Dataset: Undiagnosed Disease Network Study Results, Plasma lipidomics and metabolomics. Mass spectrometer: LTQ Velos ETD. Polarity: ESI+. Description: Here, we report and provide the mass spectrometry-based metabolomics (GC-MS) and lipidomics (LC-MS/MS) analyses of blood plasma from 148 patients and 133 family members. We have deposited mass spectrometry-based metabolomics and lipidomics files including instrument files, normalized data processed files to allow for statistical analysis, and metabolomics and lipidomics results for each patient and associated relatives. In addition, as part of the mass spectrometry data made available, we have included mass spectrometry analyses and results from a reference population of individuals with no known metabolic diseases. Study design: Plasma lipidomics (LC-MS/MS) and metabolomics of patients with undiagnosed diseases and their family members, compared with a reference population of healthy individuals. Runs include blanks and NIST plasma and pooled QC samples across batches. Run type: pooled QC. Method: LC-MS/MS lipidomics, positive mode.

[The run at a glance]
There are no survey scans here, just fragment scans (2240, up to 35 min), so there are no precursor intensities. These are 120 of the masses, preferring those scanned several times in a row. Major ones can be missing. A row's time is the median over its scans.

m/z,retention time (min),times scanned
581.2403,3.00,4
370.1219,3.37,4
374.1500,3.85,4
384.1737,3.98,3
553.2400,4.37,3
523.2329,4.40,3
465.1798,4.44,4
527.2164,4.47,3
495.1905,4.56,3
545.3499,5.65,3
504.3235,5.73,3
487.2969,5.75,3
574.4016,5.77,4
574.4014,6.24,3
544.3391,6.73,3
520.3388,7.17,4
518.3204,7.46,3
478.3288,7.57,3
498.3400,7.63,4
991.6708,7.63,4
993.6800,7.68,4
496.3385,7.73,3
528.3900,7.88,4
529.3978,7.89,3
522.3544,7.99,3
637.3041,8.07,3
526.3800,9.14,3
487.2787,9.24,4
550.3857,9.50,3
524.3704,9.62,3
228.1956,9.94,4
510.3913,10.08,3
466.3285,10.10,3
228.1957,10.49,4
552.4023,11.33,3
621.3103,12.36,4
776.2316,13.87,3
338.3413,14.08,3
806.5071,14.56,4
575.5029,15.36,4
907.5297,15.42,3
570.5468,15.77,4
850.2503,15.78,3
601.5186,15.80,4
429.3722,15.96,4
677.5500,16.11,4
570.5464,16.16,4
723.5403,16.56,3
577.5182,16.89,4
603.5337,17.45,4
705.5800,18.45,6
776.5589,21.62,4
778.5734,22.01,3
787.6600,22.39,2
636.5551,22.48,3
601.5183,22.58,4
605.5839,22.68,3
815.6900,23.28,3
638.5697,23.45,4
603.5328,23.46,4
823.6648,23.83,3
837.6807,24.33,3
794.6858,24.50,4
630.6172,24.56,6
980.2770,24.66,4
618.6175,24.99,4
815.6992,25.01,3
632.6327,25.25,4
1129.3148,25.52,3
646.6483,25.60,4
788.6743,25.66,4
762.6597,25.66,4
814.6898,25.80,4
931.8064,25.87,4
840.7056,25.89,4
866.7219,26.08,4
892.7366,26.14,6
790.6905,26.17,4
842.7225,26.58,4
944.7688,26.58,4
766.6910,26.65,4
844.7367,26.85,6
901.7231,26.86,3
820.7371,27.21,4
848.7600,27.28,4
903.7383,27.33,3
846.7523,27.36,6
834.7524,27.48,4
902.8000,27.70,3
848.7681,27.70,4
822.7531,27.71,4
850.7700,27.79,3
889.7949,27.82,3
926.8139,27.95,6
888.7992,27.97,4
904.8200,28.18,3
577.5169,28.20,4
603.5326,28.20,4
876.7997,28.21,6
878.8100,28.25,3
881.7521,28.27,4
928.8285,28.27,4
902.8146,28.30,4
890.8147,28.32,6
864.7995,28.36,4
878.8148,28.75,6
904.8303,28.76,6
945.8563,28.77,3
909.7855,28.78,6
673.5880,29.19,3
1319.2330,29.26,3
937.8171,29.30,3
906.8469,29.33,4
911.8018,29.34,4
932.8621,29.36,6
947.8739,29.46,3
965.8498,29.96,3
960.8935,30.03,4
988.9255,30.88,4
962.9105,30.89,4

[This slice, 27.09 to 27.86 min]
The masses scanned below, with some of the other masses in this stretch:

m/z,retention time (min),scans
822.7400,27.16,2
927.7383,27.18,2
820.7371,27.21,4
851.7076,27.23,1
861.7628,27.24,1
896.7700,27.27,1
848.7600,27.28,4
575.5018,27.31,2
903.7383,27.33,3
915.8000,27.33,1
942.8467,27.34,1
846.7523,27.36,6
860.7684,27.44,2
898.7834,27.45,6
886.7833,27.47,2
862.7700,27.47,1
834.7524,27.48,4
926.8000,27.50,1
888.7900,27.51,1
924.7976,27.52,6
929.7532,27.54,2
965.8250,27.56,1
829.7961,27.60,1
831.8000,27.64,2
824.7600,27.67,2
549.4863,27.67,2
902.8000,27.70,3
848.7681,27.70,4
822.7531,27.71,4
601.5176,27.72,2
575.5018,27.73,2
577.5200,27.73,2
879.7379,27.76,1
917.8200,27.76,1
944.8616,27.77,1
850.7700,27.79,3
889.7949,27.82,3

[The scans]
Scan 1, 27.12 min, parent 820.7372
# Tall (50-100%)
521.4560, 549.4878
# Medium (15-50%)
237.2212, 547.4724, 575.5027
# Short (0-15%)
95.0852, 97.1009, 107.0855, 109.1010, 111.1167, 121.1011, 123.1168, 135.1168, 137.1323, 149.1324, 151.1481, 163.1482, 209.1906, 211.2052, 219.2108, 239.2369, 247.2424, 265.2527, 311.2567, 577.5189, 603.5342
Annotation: Lipid: TG 48:2 (C51H94O6, [M+NH4]+).
Fragment ions:
- 95.0852 C7H11+
- 97.1009 C7H13+
- 109.1010 C8H13+
- 111.1167 C8H15+
- 121.1011 C9H13+
- 123.1168 C9H15+
- 135.1168 C10H15+
- 137.1323 C10H17+
- 149.1324 C11H17+
- 211.2052 C14H27O+
- 219.2108 C16H27+
- 237.2212 C16H29O+
- 239.2369 C16H31O+
- 265.2527 C18H33O+
- 521.4560 C33H61O4+
- 547.4724 C35H63O4+
- 549.4878 C35H65O4+
- 575.5027 C37H67O4+
- 577.5189 C37H69O4+
- 603.5342 C39H71O4+

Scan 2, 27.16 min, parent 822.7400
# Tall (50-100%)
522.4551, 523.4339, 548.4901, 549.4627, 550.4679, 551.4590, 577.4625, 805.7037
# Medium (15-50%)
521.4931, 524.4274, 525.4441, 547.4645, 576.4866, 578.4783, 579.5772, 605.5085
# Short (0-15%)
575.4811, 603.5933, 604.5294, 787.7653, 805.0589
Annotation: Best ion formula, uncertain: C51H98NO6+. The selected precursor is its M+2 isotope peak.

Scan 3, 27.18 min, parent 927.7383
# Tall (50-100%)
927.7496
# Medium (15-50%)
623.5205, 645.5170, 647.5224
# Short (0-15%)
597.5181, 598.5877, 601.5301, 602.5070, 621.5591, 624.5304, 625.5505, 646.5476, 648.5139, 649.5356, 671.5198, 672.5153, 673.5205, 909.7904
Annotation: Likely formula C59H100O6 ([M+Na]+, ion C59H100NaO6+). Class: Glycerolipids. A better scan would help confirm this.
Fragment ions:
- 601.5301 C41H70NaO+
- 623.5205 C36H72NaO6+
- 625.5505 C40H74NaO3+
- 649.5356 C38H74NaO6+
- 671.5198 C40H72NaO6+
- 927.7496 C59H100NaO6+ precursor

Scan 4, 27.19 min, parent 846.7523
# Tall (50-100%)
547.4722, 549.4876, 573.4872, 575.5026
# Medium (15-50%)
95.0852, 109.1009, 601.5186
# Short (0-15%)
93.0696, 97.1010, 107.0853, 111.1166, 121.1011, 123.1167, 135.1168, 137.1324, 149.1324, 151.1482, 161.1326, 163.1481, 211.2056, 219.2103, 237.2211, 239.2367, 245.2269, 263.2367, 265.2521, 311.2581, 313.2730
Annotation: Level 3: TG 50:3 | C53H96O6 | [M+NH4]+.
Fragment ions:
- 93.0696 C7H9+
- 95.0852 C7H11+
- 97.1010 C7H13+
- 107.0853 C8H11+
- 109.1009 C8H13+
- 111.1166 C8H15+
- 121.1011 C9H13+
- 123.1167 C9H15+
- 135.1168 C10H15+
- 137.1324 C10H17+
- 149.1324 C11H17+
- 163.1481 C12H19+
- 211.2056 C14H27O+
- 219.2103 C16H27+
- 237.2211 C16H29O+
- 239.2367 C16H31O+
- 245.2269 C18H29+
- 263.2367 C18H31O+
- 265.2521 C18H33O+
- 547.4722 C35H63O4+
- 549.4876 C35H65O4+
- 573.4872 C37H65O4+
- 575.5026 C37H67O4+
- 601.5186 C39H69O4+

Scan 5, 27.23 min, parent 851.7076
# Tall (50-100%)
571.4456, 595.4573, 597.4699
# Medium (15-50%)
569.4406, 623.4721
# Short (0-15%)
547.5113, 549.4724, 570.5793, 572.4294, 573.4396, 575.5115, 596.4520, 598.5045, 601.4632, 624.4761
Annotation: Ion formula C53H96NaO6+; adduct and structure open. A better scan would help confirm this.

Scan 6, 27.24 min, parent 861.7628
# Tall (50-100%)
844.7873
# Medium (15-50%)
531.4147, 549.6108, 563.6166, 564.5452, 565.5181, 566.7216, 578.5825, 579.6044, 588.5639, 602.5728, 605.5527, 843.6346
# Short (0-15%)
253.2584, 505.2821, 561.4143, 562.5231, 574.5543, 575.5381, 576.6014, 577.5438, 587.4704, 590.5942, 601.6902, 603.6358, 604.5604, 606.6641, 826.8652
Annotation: Best ion formula, uncertain: C53H101N2O6+. This ion alone may not settle the call.

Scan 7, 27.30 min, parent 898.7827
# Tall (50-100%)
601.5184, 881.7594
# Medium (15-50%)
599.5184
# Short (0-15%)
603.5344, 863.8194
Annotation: Best ion formula, uncertain: C57H104NO6+.
Fragment ions:
- 601.5184 C39H69O4+
- 603.5344 C39H71O4+
- 881.7594 C57H101O6+

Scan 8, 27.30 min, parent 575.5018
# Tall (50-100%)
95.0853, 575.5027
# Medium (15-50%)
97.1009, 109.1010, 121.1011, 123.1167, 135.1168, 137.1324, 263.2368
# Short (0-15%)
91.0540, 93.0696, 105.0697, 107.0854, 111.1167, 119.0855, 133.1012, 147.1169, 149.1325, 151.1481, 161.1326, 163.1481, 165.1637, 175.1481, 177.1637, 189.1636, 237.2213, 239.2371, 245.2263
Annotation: Ion formula C37H67O4+; adduct and structure open. Class: Glycerolipids.
Fragment ions:
- 91.0540 C7H7+
- 93.0696 C7H9+
- 95.0853 C7H11+
- 97.1009 C7H13+
- 105.0697 C8H9+
- 107.0854 C8H11+
- 109.1010 C8H13+
- 111.1167 C8H15+
- 119.0855 C9H11+
- 121.1011 C9H13+
- 123.1167 C9H15+
- 133.1012 C10H13+
- 135.1168 C10H15+
- 137.1324 C10H17+
- 147.1169 C11H15+
- 149.1325 C11H17+
- 151.1481 C11H19+
- 161.1326 C12H17+
- 163.1481 C12H19+
- 165.1637 C12H21+
- 175.1481 C13H19+
- 177.1637 C13H21+
- 189.1636 C14H21+
- 237.2213 C16H29O+
- 239.2371 C16H31O+
- 245.2263 C18H29+
- 263.2368 C18H31O+
- 575.5027 C37H67O4+ precursor

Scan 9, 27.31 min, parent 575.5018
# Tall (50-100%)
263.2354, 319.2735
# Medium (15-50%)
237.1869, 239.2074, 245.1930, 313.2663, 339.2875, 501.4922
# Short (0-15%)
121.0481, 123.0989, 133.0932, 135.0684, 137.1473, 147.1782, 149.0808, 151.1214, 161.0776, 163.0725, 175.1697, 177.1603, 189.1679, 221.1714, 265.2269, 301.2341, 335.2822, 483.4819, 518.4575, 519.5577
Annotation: Best ion formula, uncertain: C37H67O4+.

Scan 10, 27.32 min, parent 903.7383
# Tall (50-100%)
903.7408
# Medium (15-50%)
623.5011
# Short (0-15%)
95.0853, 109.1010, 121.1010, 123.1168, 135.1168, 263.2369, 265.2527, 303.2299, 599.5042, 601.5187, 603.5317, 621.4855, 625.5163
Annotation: Likely formula C57H100O6 ([M+Na]+, ion C57H100NaO6+). Class: Glycerolipids.
Fragment ions:
- 95.0853 C7H11+
- 109.1010 C8H13+
- 121.1010 C9H13+
- 123.1168 C9H15+
- 135.1168 C10H15+
- 263.2369 C18H31O+
- 265.2527 C18H33O+
- 303.2299 C18H32NaO2+
- 599.5042 C39H67O4+
- 603.5317 C37H72NaO4+
- 903.7408 C57H100NaO6+ precursor

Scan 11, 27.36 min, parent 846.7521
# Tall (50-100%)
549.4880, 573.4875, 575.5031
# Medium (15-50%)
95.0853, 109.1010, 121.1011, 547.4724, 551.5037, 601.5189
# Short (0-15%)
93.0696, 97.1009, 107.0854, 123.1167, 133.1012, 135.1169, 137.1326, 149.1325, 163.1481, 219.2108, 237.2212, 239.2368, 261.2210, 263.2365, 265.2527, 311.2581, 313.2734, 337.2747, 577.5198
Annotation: triacylglycerol; TG 50:3; C53H96O6; [M+NH4]+.
Fragment ions:
- 93.0696 C7H9+
- 95.0853 C7H11+
- 97.1009 C7H13+
- 107.0854 C8H11+
- 109.1010 C8H13+
- 121.1011 C9H13+
- 123.1167 C9H15+
- 133.1012 C10H13+
- 135.1169 C10H15+
- 137.1326 C10H17+
- 149.1325 C11H17+
- 163.1481 C12H19+
- 219.2108 C16H27+
- 237.2212 C16H29O+
- 239.2368 C16H31O+
- 261.2210 C18H29O+
- 263.2365 C18H31O+
- 265.2527 C18H33O+
- 311.2581 C19H35O3+
- 313.2734 C19H37O3+
- 337.2747 C21H37O3+
- 547.4724 C35H63O4+
- 549.4880 C35H65O4+
- 551.5037 C35H67O4+
- 573.4875 C37H65O4+
- 575.5031 C37H67O4+
- 577.5198 C37H69O4+
- 601.5189 C39H69O4+

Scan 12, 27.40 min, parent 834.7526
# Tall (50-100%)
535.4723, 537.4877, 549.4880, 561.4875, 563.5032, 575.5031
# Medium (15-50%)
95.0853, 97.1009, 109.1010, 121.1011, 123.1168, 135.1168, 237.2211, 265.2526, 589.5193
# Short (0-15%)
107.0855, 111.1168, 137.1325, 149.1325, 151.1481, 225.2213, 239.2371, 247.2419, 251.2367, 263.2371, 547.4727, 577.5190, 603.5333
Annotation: Level 3: TG 49:2 | C52H96O6 | [M+NH4]+.
Fragment ions:
- 95.0853 C7H11+
- 97.1009 C7H13+
- 107.0855 C8H11+
- 109.1010 C8H13+
- 111.1168 C8H15+
- 121.1011 C9H13+
- 123.1168 C9H15+
- 135.1168 C10H15+
- 137.1325 C10H17+
- 149.1325 C11H17+
- 151.1481 C11H19+
- 225.2213 C15H29O+
- 237.2211 C16H29O+
- 239.2371 C16H31O+
- 247.2419 C18H31+
- 251.2367 C17H31O+
- 263.2371 C18H31O+
- 265.2526 C18H33O+
- 535.4723 C34H63O4+
- 537.4877 C34H65O4+
- 547.4727 C35H63O4+
- 549.4880 C35H65O4+
- 561.4875 C36H65O4+
- 563.5032 C36H67O4+
- 575.5031 C37H67O4+
- 577.5190 C37H69O4+
- 589.5193 C38H69O4+
- 603.5333 C39H71O4+

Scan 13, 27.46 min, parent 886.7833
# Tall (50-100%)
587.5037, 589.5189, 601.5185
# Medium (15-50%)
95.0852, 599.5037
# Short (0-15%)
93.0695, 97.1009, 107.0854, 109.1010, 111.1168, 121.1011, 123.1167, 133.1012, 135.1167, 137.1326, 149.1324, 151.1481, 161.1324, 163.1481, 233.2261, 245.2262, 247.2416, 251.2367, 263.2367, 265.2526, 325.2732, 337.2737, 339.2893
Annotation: Level 3: TG 53:4 | C56H100O6 | [M+NH4]+.
Fragment ions:
- 93.0695 C7H9+
- 95.0852 C7H11+
- 97.1009 C7H13+
- 107.0854 C8H11+
- 109.1010 C8H13+
- 111.1168 C8H15+
- 121.1011 C9H13+
- 123.1167 C9H15+
- 133.1012 C10H13+
- 135.1167 C10H15+
- 137.1326 C10H17+
- 149.1324 C11H17+
- 163.1481 C12H19+
- 245.2262 C18H29+
- 251.2367 C17H31O+
- 263.2367 C18H31O+
- 265.2526 C18H33O+
- 337.2737 C21H37O3+
- 339.2893 C21H39O3+
- 587.5037 C38H67O4+
- 589.5189 C38H69O4+
- 599.5037 C39H67O4+
- 601.5185 C39H69O4+

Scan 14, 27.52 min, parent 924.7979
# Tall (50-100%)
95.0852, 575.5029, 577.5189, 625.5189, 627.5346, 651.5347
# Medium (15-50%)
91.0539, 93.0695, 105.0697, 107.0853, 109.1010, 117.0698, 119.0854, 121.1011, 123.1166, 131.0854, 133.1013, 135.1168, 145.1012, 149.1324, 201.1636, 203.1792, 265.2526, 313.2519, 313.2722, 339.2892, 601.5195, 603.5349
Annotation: Lipid: TG 56:6 (C59H102O6, [M+NH4]+).
Fragment ions:
- 91.0539 C7H7+
- 93.0695 C7H9+
- 95.0852 C7H11+
- 105.0697 C8H9+
- 107.0853 C8H11+
- 109.1010 C8H13+
- 117.0698 C9H9+
- 119.0854 C9H11+
- 121.1011 C9H13+
- 123.1166 C9H15+
- 131.0854 C10H11+
- 133.1013 C10H13+
- 135.1168 C10H15+
- 145.1012 C11H13+
- 149.1324 C11H17+
- 201.1636 C15H21+
- 203.1792 C15H23+
- 265.2526 C18H33O+
- 313.2519 C22H33O+
- 313.2722 C19H37O3+
- 339.2892 C21H39O3+
- 575.5029 C37H67O4+
- 577.5189 C37H69O4+
- 601.5195 C39H69O4+
- 603.5349 C39H71O4+
- 625.5189 C41H69O4+
- 627.5346 C41H71O4+
- 651.5347 C43H71O4+

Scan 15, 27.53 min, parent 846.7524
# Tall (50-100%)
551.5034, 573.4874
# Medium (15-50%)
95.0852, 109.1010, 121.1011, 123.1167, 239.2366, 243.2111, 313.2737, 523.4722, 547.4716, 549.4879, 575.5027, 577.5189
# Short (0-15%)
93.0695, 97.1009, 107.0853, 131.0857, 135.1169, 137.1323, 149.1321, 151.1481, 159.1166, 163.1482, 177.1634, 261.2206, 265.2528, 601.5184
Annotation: Lipid: TG 50:3 (C53H96O6, [M+NH4]+).
Fragment ions:
- 93.0695 C7H9+
- 95.0852 C7H11+
- 97.1009 C7H13+
- 107.0853 C8H11+
- 109.1010 C8H13+
- 121.1011 C9H13+
- 123.1167 C9H15+
- 131.0857 C10H11+
- 135.1169 C10H15+
- 137.1323 C10H17+
- 149.1321 C11H17+
- 151.1481 C11H19+
- 159.1166 C12H15+
- 163.1482 C12H19+
- 177.1634 C13H21+
- 239.2366 C16H31O+
- 243.2111 C18H27+
- 261.2206 C18H29O+
- 265.2528 C18H33O+
- 313.2737 C19H37O3+
- 523.4722 C33H63O4+
- 547.4716 C35H63O4+
- 549.4879 C35H65O4+
- 551.5034 C35H67O4+
- 573.4874 C37H65O4+
- 575.5027 C37H67O4+
- 577.5189 C37H69O4+
- 601.5184 C39H69O4+

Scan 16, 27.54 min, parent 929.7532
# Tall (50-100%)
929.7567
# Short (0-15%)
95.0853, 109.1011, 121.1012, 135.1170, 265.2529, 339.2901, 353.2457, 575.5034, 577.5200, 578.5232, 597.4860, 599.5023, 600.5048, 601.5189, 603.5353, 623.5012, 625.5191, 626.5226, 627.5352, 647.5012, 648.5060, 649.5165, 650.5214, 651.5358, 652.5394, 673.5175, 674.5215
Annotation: Appears at about the same time as scan 14, and together they fit one molecule, C59H102O6, as [M+NH4]+ there and [M+Na]+ here. That would make the ion C59H102NaO6+.
Fragment ions:
- 95.0853 C7H11+
- 109.1011 C8H13+
- 121.1012 C9H13+
- 135.1170 C10H15+
- 265.2529 C18H33O+
- 339.2901 C21H39O3+
- 353.2457 C22H34NaO2+
- 575.5034 C37H67O4+
- 577.5200 C37H69O4+
- 601.5189 C39H69O4+
- 603.5353 C39H71O4+
- 625.5191 C41H69O4+
- 627.5352 C41H71O4+
- 651.5358 C43H71O4+
- 673.5175 C43H70NaO4+
- 929.7567 C59H102NaO6+ precursor

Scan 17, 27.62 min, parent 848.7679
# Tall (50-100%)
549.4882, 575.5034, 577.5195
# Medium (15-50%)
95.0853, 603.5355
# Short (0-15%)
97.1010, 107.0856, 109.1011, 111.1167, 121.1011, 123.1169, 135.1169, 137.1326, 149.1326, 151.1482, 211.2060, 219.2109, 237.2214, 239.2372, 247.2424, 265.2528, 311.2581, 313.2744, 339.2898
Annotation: [M+NH4]+ of TG 50:2, C53H98O6 (rule-based lipid annotation).
Fragment ions:
- 95.0853 C7H11+
- 97.1010 C7H13+
- 109.1011 C8H13+
- 111.1167 C8H15+
- 121.1011 C9H13+
- 123.1169 C9H15+
- 135.1169 C10H15+
- 137.1326 C10H17+
- 149.1326 C11H17+
- 237.2214 C16H29O+
- 239.2372 C16H31O+
- 247.2424 C18H31+
- 265.2528 C18H33O+
- 549.4882 C35H65O4+
- 575.5034 C37H67O4+
- 577.5195 C37H69O4+
- 603.5355 C39H71O4+

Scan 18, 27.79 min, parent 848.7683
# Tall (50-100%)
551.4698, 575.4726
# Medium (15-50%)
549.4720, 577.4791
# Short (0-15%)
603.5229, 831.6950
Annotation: Best ion formula, uncertain: C53H102NO6+.

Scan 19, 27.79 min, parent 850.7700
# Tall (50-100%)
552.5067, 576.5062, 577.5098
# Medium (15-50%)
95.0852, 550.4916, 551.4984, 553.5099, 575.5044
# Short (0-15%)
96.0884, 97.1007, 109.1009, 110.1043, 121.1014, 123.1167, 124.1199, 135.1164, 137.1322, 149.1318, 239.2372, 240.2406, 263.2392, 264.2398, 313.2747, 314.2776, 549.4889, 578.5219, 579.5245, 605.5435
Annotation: By mass alone: 137.1322 C10H17+, 135.1164 C10H15+, 123.1167 C9H15+, 121.1014 C9H13+, 109.1009 C8H13+, 97.1007 C7H13+, 95.0852 C7H11+.

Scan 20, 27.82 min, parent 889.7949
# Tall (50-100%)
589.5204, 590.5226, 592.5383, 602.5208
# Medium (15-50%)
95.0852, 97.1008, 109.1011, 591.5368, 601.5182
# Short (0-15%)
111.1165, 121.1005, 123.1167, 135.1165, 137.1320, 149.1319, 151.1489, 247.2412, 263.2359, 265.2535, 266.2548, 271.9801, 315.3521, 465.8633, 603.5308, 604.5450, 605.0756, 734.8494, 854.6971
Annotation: Best ion formula, uncertain: C55H105N2O6+. This ion alone may not settle the call.
Fragment ions:
- 95.0852 C7H11+
- 97.1008 C7H13+
- 109.1011 C8H13+
- 111.1165 C8H15+
- 121.1005 C9H13+
- 123.1167 C9H15+
- 135.1165 C10H15+
- 137.1320 C10H17+
- 149.1319 C11H17+
- 151.1489 C11H19+
- 247.2412 C18H31+
- 263.2359 C18H31O+
- 265.2535 C18H33O+
- 589.5204 C38H69O4+
- 591.5368 C38H71O4+
- 601.5182 C39H69O4+
- 603.5308 C34H71N2O6+

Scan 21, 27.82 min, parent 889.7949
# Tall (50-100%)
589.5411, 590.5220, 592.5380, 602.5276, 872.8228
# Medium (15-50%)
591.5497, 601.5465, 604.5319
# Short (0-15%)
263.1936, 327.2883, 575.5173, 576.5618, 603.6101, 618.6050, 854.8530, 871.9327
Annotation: Best ion formula, uncertain: C55H105N2O6+. This ion alone may not settle the call.

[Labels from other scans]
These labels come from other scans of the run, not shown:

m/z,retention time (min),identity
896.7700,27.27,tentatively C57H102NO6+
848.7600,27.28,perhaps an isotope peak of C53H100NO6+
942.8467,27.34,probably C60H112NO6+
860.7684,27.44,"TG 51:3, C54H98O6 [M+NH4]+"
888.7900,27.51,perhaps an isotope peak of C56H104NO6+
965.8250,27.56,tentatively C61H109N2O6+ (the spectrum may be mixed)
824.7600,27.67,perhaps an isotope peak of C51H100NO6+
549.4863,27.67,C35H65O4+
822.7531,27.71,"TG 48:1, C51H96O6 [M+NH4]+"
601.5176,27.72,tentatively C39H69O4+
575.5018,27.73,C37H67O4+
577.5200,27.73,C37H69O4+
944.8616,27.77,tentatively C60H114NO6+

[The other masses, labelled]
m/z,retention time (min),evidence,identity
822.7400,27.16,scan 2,perhaps an isotope peak of C51H98NO6+
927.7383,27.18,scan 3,probably C59H100O6 [M+Na]+
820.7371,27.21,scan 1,"TG 48:2, C51H94O6 [M+NH4]+"
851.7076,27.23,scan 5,probably C53H96NaO6+
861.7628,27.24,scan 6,tentatively C53H101N2O6+
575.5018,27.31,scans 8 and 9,C37H67O4+
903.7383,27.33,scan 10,probably C57H100O6 [M+Na]+
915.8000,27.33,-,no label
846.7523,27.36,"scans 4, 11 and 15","TG 50:3, C53H96O6 [M+NH4]+"
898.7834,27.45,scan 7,tentatively C57H104NO6+
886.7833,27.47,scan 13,"TG 53:4, C56H100O6 [M+NH4]+"
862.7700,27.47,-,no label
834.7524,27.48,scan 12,"TG 49:2, C52H96O6 [M+NH4]+"
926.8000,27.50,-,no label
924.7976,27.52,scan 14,"TG 56:6, C59H102O6 [M+NH4]+"
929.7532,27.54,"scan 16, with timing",probably [M+Na]+ of the molecule that gives 924.7976 (TG 56:6)
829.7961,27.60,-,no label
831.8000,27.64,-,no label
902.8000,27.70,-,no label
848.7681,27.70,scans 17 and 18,"TG 50:2, C53H98O6 [M+NH4]+"
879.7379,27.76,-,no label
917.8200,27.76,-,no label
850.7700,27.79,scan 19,no label
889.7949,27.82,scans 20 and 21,tentatively C55H105N2O6+

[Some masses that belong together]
- At 27.52 min, 2 masses probably come from one molecule, TG 56:6 (C59H102O6): 924.7976 [M+NH4]+ and 929.7532 [M+Na]+.